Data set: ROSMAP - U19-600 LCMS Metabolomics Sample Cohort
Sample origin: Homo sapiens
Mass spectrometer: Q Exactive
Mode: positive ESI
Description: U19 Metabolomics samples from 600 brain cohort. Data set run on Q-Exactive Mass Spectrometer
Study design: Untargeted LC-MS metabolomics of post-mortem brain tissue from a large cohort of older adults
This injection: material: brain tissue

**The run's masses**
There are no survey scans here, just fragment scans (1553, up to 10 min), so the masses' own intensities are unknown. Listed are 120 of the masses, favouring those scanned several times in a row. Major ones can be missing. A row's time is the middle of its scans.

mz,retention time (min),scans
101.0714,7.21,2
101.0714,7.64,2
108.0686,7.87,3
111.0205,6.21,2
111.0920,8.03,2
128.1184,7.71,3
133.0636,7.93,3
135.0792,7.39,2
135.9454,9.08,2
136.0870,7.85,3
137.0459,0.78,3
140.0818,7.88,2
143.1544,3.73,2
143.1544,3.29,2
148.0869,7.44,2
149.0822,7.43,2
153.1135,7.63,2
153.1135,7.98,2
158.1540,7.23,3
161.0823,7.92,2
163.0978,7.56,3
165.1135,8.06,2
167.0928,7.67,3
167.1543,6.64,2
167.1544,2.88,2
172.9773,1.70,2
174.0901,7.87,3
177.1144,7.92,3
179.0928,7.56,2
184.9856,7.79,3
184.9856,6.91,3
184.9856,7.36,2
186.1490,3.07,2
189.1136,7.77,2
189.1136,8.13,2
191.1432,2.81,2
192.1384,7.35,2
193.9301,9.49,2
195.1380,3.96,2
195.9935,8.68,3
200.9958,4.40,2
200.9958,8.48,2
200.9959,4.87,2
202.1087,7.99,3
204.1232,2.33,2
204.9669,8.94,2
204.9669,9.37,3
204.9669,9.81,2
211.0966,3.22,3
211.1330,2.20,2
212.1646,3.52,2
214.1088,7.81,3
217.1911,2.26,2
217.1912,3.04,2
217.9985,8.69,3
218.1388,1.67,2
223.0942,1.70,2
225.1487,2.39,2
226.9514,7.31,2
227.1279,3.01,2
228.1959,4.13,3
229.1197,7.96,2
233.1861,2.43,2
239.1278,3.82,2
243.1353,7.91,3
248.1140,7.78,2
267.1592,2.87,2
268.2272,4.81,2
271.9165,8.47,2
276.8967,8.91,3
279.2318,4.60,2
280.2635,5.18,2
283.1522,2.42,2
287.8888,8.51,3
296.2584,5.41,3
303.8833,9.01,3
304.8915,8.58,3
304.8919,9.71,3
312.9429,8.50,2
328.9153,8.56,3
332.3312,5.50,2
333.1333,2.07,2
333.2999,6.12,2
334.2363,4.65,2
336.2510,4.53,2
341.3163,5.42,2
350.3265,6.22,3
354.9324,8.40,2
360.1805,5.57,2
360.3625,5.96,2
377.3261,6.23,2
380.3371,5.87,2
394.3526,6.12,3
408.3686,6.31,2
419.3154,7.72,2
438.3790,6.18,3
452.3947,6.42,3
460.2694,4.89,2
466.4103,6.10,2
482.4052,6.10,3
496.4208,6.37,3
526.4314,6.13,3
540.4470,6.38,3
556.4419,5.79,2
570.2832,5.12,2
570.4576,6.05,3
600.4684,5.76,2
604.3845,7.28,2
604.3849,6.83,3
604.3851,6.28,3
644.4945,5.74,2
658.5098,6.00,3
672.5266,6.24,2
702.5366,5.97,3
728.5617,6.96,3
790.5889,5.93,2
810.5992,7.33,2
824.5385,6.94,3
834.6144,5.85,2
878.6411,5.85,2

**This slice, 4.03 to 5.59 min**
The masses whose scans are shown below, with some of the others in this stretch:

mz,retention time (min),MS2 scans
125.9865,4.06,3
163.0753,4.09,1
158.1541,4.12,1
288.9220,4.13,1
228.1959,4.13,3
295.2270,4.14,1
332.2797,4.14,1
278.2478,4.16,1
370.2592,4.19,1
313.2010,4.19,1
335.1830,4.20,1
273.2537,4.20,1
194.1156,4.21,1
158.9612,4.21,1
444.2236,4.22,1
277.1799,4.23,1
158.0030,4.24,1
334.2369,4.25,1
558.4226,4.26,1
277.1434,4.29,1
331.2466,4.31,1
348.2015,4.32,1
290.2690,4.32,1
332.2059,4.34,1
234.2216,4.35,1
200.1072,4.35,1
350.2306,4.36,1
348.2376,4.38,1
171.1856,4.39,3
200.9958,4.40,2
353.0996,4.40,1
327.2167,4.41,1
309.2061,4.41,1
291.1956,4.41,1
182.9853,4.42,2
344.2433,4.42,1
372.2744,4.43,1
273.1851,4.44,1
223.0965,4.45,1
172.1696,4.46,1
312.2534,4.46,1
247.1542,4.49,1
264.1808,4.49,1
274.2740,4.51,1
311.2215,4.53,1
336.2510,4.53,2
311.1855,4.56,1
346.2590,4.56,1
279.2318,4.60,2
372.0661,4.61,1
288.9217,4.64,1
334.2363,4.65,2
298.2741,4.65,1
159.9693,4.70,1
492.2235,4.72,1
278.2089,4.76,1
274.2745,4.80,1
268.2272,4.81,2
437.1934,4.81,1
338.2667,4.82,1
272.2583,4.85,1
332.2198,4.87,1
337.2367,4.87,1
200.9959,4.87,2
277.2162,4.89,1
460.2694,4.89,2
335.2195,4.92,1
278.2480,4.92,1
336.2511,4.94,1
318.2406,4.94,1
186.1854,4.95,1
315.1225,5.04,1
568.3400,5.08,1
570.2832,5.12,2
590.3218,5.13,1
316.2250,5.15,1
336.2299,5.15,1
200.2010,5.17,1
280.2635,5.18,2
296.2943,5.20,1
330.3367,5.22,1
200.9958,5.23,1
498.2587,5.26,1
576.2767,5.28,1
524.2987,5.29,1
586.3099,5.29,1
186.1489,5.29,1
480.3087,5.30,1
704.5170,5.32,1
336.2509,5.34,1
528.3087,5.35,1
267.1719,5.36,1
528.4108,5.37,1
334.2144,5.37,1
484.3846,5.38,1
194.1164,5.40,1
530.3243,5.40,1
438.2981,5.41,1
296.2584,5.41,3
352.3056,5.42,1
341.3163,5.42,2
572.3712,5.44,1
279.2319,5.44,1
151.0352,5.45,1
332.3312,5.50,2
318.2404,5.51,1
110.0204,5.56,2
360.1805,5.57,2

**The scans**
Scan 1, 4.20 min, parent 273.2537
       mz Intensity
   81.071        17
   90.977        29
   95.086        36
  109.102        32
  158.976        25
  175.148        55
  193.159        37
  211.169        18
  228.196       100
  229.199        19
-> Mass differences fit C2H7N to 228.196.

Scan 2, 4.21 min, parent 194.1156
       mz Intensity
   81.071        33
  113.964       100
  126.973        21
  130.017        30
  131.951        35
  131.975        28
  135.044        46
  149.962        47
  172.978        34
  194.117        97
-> Likely inorganic or metal-containing ion. A better scan would help confirm this.

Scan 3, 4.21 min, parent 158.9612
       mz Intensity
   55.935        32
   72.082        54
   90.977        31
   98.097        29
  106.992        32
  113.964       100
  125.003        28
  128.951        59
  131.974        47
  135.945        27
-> Likely inorganic or metal-containing ion.

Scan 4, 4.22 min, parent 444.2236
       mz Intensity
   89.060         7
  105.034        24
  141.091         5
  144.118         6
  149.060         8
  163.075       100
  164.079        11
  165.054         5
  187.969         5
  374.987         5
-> Likely formula C21H30O9 ([M+NH4]+, ion C21H34NO9+).
Assigned peaks: 89.060 C4H9O2+ | 105.034 C7H5O+ | 141.091 C8H13O2+ | 149.060 C9H9O2+ | 163.075 C10H11O2+ | 165.054 C9H9O3+

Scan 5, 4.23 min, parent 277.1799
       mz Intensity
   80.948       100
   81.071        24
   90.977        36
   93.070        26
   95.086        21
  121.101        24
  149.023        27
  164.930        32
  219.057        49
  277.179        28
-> Ion formula probably C17H25O3+.
Assigned peaks: 81.071 C6H9+ | 93.070 C7H9+ | 95.086 C7H11+ | 121.101 C9H13+ | 149.023 C8H5O3+ | 277.179 C17H25O3+ (precursor)

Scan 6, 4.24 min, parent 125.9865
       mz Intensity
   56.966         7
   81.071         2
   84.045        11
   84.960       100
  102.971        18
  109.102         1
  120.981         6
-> Reads as calcium adduct ion (CaC3H4NO2+).

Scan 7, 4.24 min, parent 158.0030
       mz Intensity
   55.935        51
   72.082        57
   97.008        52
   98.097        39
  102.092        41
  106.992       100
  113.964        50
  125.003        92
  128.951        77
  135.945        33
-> Unassigned.

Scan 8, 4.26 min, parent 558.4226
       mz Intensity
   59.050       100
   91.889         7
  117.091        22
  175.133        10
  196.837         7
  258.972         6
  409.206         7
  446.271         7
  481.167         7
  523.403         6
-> [M+NH4]+ of C27H56O10, probably PPG (9), CC(O)COC(C)COC(C)COC(C)COC(C)COC(C)COC(C)COC(C)COC(C)CO. Class: Organooxygen compounds. A better scan would help confirm this.
Assigned peaks: 59.050 C3H7O+ | 117.091 C6H13O2+ | 175.133 C9H19O3+
Structure candidates for C27H56O10 [M+NH4]+, most likely first: PPG (9), CC(O)COC(C)COC(C)COC(C)COC(C)COC(C)COC(C)COC(C)COC(C)CO: 0.78 | other: 0.22

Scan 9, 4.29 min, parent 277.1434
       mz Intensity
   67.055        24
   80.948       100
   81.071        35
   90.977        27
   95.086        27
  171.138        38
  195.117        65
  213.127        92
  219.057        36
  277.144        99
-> Likely formula C16H20O4 ([M+H]+, ion C16H21O4+). A better scan would help confirm this.
Assigned peaks: 67.055 C5H7+ | 81.071 C6H9+ | 95.086 C7H11+ | 195.117 C15H15+ | 213.127 C15H17O+ (CH2O2 + H2O lost) | 277.144 C16H21O4+ (precursor)

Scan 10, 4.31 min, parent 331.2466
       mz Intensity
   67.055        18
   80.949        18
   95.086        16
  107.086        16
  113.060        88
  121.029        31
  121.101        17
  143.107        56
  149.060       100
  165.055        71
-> Small ions: 143.107 C8H15O2+, 121.101 C9H13+, 113.060 C6H9O2+, 107.086 C8H11+, 95.086 C7H11+.

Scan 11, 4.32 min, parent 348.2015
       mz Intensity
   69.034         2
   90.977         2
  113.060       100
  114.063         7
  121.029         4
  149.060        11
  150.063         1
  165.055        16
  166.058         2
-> [M+NH4]+ of C16H26O7, probably Tetraethylene glycol dimethacrylate, C=C(C)C(=O)OCCOCCOCCOCCOC(=O)C(=C)C.
Assigned peaks: 113.060 C6H9O2+ (piece *CCOC(=O)C(=C)C) | 149.060 C9H9O2+ | 165.055 C9H9O3+
Structure candidates for C16H26O7 [M+NH4]+, most likely first: Tetraethylene glycol dimethacrylate, C=C(C)C(=O)OCCOCCOCCOCCOC(=O)C(=C)C: 0.76 | other: 0.24

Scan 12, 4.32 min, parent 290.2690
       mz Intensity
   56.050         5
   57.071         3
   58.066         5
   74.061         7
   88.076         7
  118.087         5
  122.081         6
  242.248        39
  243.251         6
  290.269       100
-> Likely formula C16H35NO3 ([M+H]+, ion C16H36NO3+). Class: Organonitrogen compounds.
Assigned peaks: 56.050 C3H6N+ | 57.071 C4H9+ | 58.066 C3H8N+ | 74.061 C3H8NO+ | 88.076 C4H10NO+ | 118.087 C5H12NO2+ | 122.081 C4H12NO3+ | 242.248 C15H32NO+ (CH4O2 lost) | 290.269 C16H36NO3+ (precursor)
Structure candidates for C16H35NO3 [M+H]+, most likely first: N,N-bis(2-hydroxyethyl)dodecan-1-amine oxide, CCCCCCCCCCCC[N+]([O-])(CCO)CCO: 0.49 | other: 0.51

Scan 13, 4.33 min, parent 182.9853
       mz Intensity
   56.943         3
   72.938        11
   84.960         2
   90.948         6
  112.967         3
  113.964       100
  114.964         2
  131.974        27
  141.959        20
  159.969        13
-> Likely inorganic or metal-containing ion.

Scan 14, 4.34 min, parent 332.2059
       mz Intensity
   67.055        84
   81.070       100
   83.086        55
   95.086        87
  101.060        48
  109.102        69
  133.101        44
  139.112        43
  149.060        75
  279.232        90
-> Small ions: 139.112 C9H15O+, 133.101 C10H13+, 109.102 C8H13+, 101.060 C5H9O2+, 95.086 C7H11+, 83.086 C6H11+, 81.070 C6H9+.

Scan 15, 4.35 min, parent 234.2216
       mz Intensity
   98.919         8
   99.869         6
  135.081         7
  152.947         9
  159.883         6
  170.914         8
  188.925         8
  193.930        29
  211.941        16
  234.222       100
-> Likely inorganic or metal-containing ion.

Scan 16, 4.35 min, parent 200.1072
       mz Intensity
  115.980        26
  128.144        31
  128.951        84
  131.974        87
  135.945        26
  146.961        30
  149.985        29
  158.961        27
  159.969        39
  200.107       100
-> Ion formula probably C13H14NO+. The call may need more than this one scan. Some main peaks are unassigned, so the spectrum may be mixed.

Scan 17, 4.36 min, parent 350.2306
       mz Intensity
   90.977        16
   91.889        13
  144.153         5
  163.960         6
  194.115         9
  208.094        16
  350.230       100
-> Ion formula probably C18H33NNaO4+. A better scan would help confirm this.

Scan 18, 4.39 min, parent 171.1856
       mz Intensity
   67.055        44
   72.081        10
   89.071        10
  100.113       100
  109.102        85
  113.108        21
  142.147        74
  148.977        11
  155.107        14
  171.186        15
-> Likely formula C10H22N2 ([M+H]+, ion C10H23N2+).
Assigned peaks: 67.055 C5H7+ | 72.081 C4H10N+ (C6H13N lost) | 100.113 C6H14N+ (C4H9N lost) | 113.108 C6H13N2+ (C4H10 lost) | 171.186 C10H23N2+ (precursor)

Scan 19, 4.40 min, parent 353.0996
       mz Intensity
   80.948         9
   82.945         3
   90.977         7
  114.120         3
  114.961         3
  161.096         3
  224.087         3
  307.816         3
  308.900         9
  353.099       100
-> Ion formula probably C18H18NaO6+. This ion alone may not settle the call.

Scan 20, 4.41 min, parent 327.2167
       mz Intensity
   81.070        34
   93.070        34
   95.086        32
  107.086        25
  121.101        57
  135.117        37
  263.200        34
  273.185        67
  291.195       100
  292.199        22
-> Likely formula C18H30O5 ([M+H]+, ion C18H31O5+).
Assigned peaks: 81.070 C6H9+ | 93.070 C7H9+ | 95.086 C7H11+ | 107.086 C8H11+ | 121.101 C9H13+ | 135.117 C10H15+ | 263.200 C17H27O2+ (CH2O2 + H2O lost) | 273.185 C18H25O2+ (3 H2O lost)

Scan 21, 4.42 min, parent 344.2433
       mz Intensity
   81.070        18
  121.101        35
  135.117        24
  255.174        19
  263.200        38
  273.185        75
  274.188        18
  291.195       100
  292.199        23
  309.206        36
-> Comes out with scan 20, and the two masses fit one molecule, C18H30O5, as [M+H]+ there and [M+NH4]+ here. So this ion is probably C18H34NO5+.
Assigned peaks: 81.070 C6H9+ | 121.101 C9H13+ | 135.117 C10H15+ | 255.174 C18H23O+ | 263.200 C17H27O2+ | 273.185 C18H25O2+

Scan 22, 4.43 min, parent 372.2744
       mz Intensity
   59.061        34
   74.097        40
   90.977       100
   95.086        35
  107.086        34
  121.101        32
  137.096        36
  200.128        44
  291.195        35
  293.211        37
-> Ion formula probably C20H38NO5+.

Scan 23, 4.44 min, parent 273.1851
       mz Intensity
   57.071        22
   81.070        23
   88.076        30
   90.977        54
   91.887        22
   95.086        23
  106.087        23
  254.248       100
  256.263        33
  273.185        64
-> Ion formula probably C18H25O2+. A better scan would help confirm this. Some main peaks are unassigned, so the spectrum may be mixed.

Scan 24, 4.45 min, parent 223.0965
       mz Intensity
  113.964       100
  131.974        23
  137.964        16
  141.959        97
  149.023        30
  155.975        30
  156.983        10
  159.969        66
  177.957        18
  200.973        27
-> [M+H]+ of C12H14O4, probably Diethyl phthalate, CCOC(=O)c1ccccc1C(=O)OCC. Some main peaks are unassigned, so the spectrum may be mixed.

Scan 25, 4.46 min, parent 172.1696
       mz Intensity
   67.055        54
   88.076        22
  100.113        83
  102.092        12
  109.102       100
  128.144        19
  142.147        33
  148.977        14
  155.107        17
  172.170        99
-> Likely formula C10H21NO ([M+H]+, ion C10H22NO+).
Assigned peaks: 67.055 C5H7+ | 88.076 C4H10NO+ (C6H12 lost) | 100.113 C6H14N+ (C4H8O lost) | 102.092 C5H12NO+ (C5H10 lost) | 109.102 C8H13+ | 128.144 C8H18N+ (C2H4O lost) | 172.170 C10H22NO+ (precursor)

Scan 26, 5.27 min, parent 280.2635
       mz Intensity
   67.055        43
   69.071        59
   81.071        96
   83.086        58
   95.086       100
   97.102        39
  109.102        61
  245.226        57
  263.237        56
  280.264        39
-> Tentatively the lipid FA 18:2 amide (C18H33NO, [M+H]+).
Assigned peaks: 67.055 C5H7+ | 69.071 C5H9+ | 81.071 C6H9+ | 83.086 C6H11+ | 95.086 C7H11+ | 97.102 C7H13+ | 109.102 C8H13+ | 245.226 C18H29+ (H2O + NH3 lost) | 263.237 C18H31O+ (NH3 lost) | 280.264 C18H34NO+ (precursor)

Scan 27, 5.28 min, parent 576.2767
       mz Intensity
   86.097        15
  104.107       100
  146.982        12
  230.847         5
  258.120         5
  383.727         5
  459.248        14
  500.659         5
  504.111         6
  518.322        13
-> Small ions: 104.107 C5H14NO+, 86.097 C5H12N+. Often a marker: 104.107 (choline); isomers are possible.

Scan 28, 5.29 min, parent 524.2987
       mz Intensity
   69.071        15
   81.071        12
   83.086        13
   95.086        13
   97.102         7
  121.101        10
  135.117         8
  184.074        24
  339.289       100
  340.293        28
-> Likely formula C24H46NO9P ([M+H]+, ion C24H47NO9P+). Class: Glycerophospholipids.
Assigned peaks: 69.071 C5H9+ | 81.071 C6H9+ | 83.086 C6H11+ | 95.086 C7H11+ | 97.102 C7H13+ | 121.101 C9H13+ | 135.117 C10H15+ | 184.074 C5H15NO4P+ | 339.289 C21H39O3+

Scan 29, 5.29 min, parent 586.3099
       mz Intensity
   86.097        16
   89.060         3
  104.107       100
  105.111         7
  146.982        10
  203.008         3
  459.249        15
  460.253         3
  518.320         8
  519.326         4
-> Small ions: 104.107 C5H14NO+, 86.097 C5H12N+. Often a marker: 104.107 (choline), 86.097 (leucine or isoleucine immonium); isomers are possible.

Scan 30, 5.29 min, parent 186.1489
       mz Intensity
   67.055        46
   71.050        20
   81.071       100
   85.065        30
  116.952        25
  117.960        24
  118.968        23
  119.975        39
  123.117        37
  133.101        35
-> Likely formula C10H16O2 ([M+NH4]+, ion C10H20NO2+).
Assigned peaks: 67.055 C5H7+ | 71.050 C4H7O+ | 81.071 C6H9+ | 85.065 C5H9O+ | 123.117 C9H15+ (CH5NO2 lost) | 133.101 C10H13+ (2 H2O + NH3 lost)

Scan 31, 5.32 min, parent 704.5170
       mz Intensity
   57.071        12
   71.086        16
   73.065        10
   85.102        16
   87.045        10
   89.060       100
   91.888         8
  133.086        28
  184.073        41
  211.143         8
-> Small ions: 133.086 C6H13O3+, 89.060 C4H9O2+, 87.045 C4H7O2+, 85.102 C6H13+, 73.065 C4H9O+. Often a marker: 133.086 (polyethylene glycol unit), 89.060 (polyethylene glycol unit); isomers are possible.

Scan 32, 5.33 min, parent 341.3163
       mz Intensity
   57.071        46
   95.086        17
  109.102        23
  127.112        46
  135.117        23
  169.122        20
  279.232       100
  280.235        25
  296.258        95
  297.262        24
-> Ion formula probably C20H41N2O2+.
Assigned peaks: 57.071 C4H9+ | 95.086 C7H11+ | 109.102 C8H13+ | 127.112 C8H15O+ | 135.117 C10H15+ | 169.122 C10H17O2+ | 296.258 C18H34NO2+ (C2H7N lost)

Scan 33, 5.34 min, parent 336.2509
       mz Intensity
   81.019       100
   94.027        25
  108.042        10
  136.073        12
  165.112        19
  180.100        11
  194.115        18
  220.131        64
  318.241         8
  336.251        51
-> Likely formula C18H35NO3 ([M+Na]+, ion C18H35NNaO3+). A better scan would help confirm this.
Assigned peaks: 94.027 C3H5NNaO+ | 108.042 C4H7NNaO+ | 136.073 C6H11NNaO+ | 180.100 C8H15NNaO2+ | 194.115 C9H17NNaO2+ | 220.131 C11H19NNaO2+ | 318.241 C18H33NNaO2+ (H2O lost) | 336.251 C18H35NNaO3+ (precursor)

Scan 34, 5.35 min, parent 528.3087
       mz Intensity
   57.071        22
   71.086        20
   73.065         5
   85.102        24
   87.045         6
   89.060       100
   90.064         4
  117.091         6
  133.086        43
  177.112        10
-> Ion formula probably C27H47NO7P+. Class: Glycerophospholipids. A better scan would help confirm this.
Assigned peaks: 57.071 C4H9+ | 71.086 C5H11+ | 73.065 C4H9O+ | 85.102 C6H13+ | 87.045 C4H7O2+ | 117.091 C6H13O2+

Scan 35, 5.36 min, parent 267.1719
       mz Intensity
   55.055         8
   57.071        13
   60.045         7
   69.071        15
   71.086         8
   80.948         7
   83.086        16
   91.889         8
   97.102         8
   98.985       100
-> [M+H]+ of C12H27O4P; best candidate, uncertain: Tributyl phosphate, CCCCOP(=O)(OCCCC)OCCCC. Class: Organic phosphoric acids and derivatives.
Assigned peaks: 55.055 C4H7+ | 57.071 C4H9+ | 69.071 C5H9+ | 71.086 C5H11+ | 83.086 C6H11+ | 97.102 C7H13+ | 98.985 H4O4P+
Structure candidates for C12H27O4P [M+H]+, most likely first: Tributyl phosphate, CCCCOP(=O)(OCCCC)OCCCC: 0.58 | Triisobutyl phosphate, CC(C)COP(=O)(OCC(C)C)OCC(C)C: 0.06 | other: 0.36

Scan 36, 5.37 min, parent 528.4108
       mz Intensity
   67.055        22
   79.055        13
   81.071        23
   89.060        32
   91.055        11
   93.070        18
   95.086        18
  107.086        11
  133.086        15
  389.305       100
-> Ion formula probably C26H58NO9+. A better scan would help confirm this.
Assigned peaks: 67.055 C5H7+ | 79.055 C6H7+ | 81.071 C6H9+ | 89.060 C4H9O2+ | 91.055 C7H7+ | 93.070 C7H9+ | 95.086 C7H11+ | 107.086 C8H11+ | 133.086 C6H13O3+

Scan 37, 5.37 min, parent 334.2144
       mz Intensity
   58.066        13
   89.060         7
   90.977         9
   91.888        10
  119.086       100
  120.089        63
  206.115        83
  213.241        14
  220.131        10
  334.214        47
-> Ion formula probably C18H33KNO2+. This ion alone may not settle the call.

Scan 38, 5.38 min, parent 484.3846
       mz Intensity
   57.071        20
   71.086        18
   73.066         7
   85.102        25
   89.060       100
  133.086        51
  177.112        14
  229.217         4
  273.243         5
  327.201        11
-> Tentatively CCCCCCCCCCOCCOCCOCCOCCOCCOCCOCCO or a related isomer (C24H50O8, [M+NH4]+). Class: Organooxygen compounds.
Assigned peaks: 57.071 C4H9+ | 71.086 C5H11+ | 73.066 C4H9O+ | 85.102 C6H13+ | 89.060 C4H9O2+ | 133.086 C6H13O3+ | 177.112 C8H17O4+ | 229.217 C14H29O2+ | 327.201 C14H31O8+

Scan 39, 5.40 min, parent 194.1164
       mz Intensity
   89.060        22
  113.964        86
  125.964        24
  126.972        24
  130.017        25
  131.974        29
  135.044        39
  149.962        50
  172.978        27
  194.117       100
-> Likely inorganic or metal-containing ion. A better scan would help confirm this.

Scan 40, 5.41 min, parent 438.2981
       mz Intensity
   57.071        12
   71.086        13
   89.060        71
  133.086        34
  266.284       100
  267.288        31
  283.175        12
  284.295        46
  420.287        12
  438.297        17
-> Probably LPE O-16:1, C21H44NO6P, as [M+H]+. A better scan would help confirm this.
Assigned peaks: 57.071 C4H9+ | 71.086 C5H11+ | 266.284 C18H36N+ | 284.295 C18H38NO+ | 438.297 C21H45NO6P+ (precursor)

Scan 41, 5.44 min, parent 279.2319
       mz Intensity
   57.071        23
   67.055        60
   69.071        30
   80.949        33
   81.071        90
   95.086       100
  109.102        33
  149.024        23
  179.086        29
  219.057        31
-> Tentatively the lipid FA 18:2;O (C18H32O3, [M+H-H2O]+).
Assigned peaks: 57.071 C4H9+ | 67.055 C5H7+ | 69.071 C5H9+ | 81.071 C6H9+ | 95.086 C7H11+ | 109.102 C8H13+

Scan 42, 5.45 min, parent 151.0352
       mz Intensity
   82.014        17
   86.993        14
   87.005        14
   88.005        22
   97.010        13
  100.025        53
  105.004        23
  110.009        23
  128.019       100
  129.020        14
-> Reads as magnesium adduct ion (MgC5H7N2O2+).

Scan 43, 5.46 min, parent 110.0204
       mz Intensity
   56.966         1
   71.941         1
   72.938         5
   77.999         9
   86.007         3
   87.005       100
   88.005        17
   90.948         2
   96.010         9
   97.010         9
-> Likely inorganic or metal-containing ion. A better scan would help confirm this.

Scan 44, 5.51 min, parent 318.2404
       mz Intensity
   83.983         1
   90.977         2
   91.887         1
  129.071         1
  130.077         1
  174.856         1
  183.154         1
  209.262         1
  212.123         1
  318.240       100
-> Composition C18H33NNaO2+; not identified further. This ion alone may not settle the call.

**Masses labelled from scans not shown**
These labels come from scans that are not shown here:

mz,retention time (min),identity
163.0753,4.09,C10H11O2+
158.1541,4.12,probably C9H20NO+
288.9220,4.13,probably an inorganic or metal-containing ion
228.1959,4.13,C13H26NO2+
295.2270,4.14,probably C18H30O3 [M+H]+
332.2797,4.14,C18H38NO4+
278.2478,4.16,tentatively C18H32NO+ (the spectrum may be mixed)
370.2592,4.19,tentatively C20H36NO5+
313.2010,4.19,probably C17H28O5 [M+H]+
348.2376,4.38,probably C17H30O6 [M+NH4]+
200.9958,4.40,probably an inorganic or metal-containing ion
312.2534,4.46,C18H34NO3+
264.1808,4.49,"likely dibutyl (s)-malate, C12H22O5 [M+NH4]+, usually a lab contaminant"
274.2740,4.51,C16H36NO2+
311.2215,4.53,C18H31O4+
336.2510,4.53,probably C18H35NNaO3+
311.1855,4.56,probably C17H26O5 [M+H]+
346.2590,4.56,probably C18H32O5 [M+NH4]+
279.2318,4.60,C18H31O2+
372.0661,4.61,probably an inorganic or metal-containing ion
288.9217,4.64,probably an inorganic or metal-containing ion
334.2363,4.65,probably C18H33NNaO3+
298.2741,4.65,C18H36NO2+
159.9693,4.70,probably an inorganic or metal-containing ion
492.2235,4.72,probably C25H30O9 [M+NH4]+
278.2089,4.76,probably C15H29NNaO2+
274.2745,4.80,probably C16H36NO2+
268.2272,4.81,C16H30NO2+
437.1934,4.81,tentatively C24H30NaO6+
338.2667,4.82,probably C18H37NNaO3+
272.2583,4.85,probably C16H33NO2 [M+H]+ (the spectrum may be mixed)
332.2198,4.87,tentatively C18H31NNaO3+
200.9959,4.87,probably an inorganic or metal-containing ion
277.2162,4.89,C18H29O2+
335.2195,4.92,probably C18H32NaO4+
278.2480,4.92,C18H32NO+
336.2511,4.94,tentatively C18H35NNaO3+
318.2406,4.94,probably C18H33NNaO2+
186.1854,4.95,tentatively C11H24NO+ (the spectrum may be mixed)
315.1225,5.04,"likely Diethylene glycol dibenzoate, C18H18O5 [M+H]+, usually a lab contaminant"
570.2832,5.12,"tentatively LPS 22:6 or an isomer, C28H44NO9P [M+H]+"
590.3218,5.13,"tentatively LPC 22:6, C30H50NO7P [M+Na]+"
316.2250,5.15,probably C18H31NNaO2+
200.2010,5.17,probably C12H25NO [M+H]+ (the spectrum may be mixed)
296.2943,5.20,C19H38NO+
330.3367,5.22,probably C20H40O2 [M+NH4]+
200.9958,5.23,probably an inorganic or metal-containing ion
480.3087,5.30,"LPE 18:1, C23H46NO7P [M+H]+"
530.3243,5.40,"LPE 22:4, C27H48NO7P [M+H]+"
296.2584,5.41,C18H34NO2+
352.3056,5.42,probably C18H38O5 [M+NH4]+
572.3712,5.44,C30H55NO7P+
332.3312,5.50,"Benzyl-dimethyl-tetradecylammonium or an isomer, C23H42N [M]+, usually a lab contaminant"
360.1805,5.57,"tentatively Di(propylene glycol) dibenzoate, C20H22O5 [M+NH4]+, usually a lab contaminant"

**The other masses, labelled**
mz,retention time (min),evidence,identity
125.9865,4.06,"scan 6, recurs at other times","probably a calcium adduct ion (perhaps background, or a peak's tail)"
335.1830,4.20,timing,probably [M+Na]+ of the molecule that gives 313.2010 (C17H28O5)
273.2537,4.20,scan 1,no label
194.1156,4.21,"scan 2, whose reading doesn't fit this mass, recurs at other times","no label (perhaps background, or a peak's tail)"
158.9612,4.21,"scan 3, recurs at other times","probably an inorganic or metal-containing ion (perhaps background, or a peak's tail)"
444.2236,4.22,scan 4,probably C21H30O9 [M+NH4]+
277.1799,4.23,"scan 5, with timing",probably [M+H-2H2O]+ of the molecule that gives 313.2010 (C17H28O5)
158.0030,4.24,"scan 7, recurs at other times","no label (perhaps background, or a peak's tail)"
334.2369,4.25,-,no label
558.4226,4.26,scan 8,"likely PPG (9), C27H56O10 [M+NH4]+, usually a lab contaminant"
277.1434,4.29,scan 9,probably C16H20O4 [M+H]+
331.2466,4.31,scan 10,no label
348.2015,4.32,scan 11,"likely Tetraethylene glycol dimethacrylate, C16H26O7 [M+NH4]+, usually a lab contaminant"
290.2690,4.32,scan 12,probably C16H35NO3 [M+H]+
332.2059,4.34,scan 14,no label
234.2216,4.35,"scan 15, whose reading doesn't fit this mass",no label
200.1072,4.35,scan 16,tentatively C13H14NO+ (the spectrum may be mixed)
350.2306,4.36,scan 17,tentatively C18H33NNaO4+
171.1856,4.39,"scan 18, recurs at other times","probably C10H22N2 [M+H]+ (perhaps background, or a peak's tail)"
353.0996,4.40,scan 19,tentatively C18H18NaO6+
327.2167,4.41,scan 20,probably C18H30O5 [M+H]+
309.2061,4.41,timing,probably [M+H-H2O]+ of the molecule that gives 327.2167 (C18H30O5)
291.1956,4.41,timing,probably [M+H-2H2O]+ of the molecule that gives 327.2167 (C18H30O5)
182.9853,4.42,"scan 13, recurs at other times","probably an inorganic or metal-containing ion (perhaps background, or a peak's tail)"
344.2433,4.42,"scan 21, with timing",probably [M+NH4]+ of the molecule that gives 327.2167 (C18H30O5)
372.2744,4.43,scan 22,tentatively C20H38NO5+
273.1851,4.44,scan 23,tentatively C18H25O2+ (the spectrum may be mixed)
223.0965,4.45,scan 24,"likely Diethyl phthalate, C12H14O4 [M+H]+ (the spectrum may be mixed), usually a lab contaminant"
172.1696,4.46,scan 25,probably C10H21NO [M+H]+
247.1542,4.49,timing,"probably [M+H]+ of the molecule that gives 264.1808 (likely dibutyl (s)-malate), usually a lab contaminant"
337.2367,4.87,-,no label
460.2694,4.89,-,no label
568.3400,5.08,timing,probably [M+H]+ of the molecule that gives 590.3218 (tentatively LPC 22:6)
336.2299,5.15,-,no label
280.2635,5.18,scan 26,"tentatively FA 18:2 amide, C18H33NO [M+H]+"
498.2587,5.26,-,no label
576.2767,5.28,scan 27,no label
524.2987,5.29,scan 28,probably C24H46NO9P [M+H]+
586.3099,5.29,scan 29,no label
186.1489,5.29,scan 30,probably C10H16O2 [M+NH4]+
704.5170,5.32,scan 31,no label
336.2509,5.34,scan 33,probably C18H35NO3 [M+Na]+
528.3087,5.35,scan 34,tentatively C27H47NO7P+
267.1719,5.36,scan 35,"tentatively Tributyl phosphate, C12H27O4P [M+H]+, usually a lab contaminant"
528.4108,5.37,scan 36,tentatively C26H58NO9+
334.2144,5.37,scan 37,tentatively C18H33KNO2+
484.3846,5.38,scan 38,"tentatively CCCCCCCCCCOCCOCCOCCOCCOCCOCCOCCO or an isomer, C24H50O8 [M+NH4]+, usually a lab contaminant"
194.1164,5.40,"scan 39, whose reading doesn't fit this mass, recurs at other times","no label (perhaps background, or a peak's tail)"
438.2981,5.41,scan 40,"likely LPE O-16:1, C21H44NO6P [M+H]+"
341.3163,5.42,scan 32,tentatively C20H41N2O2+
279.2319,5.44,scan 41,"tentatively FA 18:2;O, C18H32O3 [M+H-H2O]+"
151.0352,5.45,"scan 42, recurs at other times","probably a magnesium adduct ion (perhaps background, or a peak's tail)"
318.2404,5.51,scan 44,probably C18H33NNaO2+
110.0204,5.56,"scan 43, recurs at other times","probably an inorganic or metal-containing ion (perhaps background, or a peak's tail)"

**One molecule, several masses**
- At 4.19 min, 3 masses probably come from one molecule, C17H28O5: 313.2010 [M+H]+, 335.1830 [M+Na]+ and 277.1799 [M+H-2H2O]+.
- At 4.41 min, 4 masses probably come from one molecule, C18H30O5: 327.2167 [M+H]+, 344.2433 [M+NH4]+, 309.2061 [M+H-H2O]+ and 291.1956 [M+H-2H2O]+.
- At 4.49 min, 2 masses probably come from one molecule, likely dibutyl (s)-malate (C12H22O5), usually a lab contaminant: 264.1808 [M+NH4]+ and 247.1542 [M+H]+.
- At 5.13 min, 2 masses probably come from one molecule, tentatively LPC 22:6 (C30H50NO7P): 590.3218 [M+Na]+ and 568.3400 [M+H]+.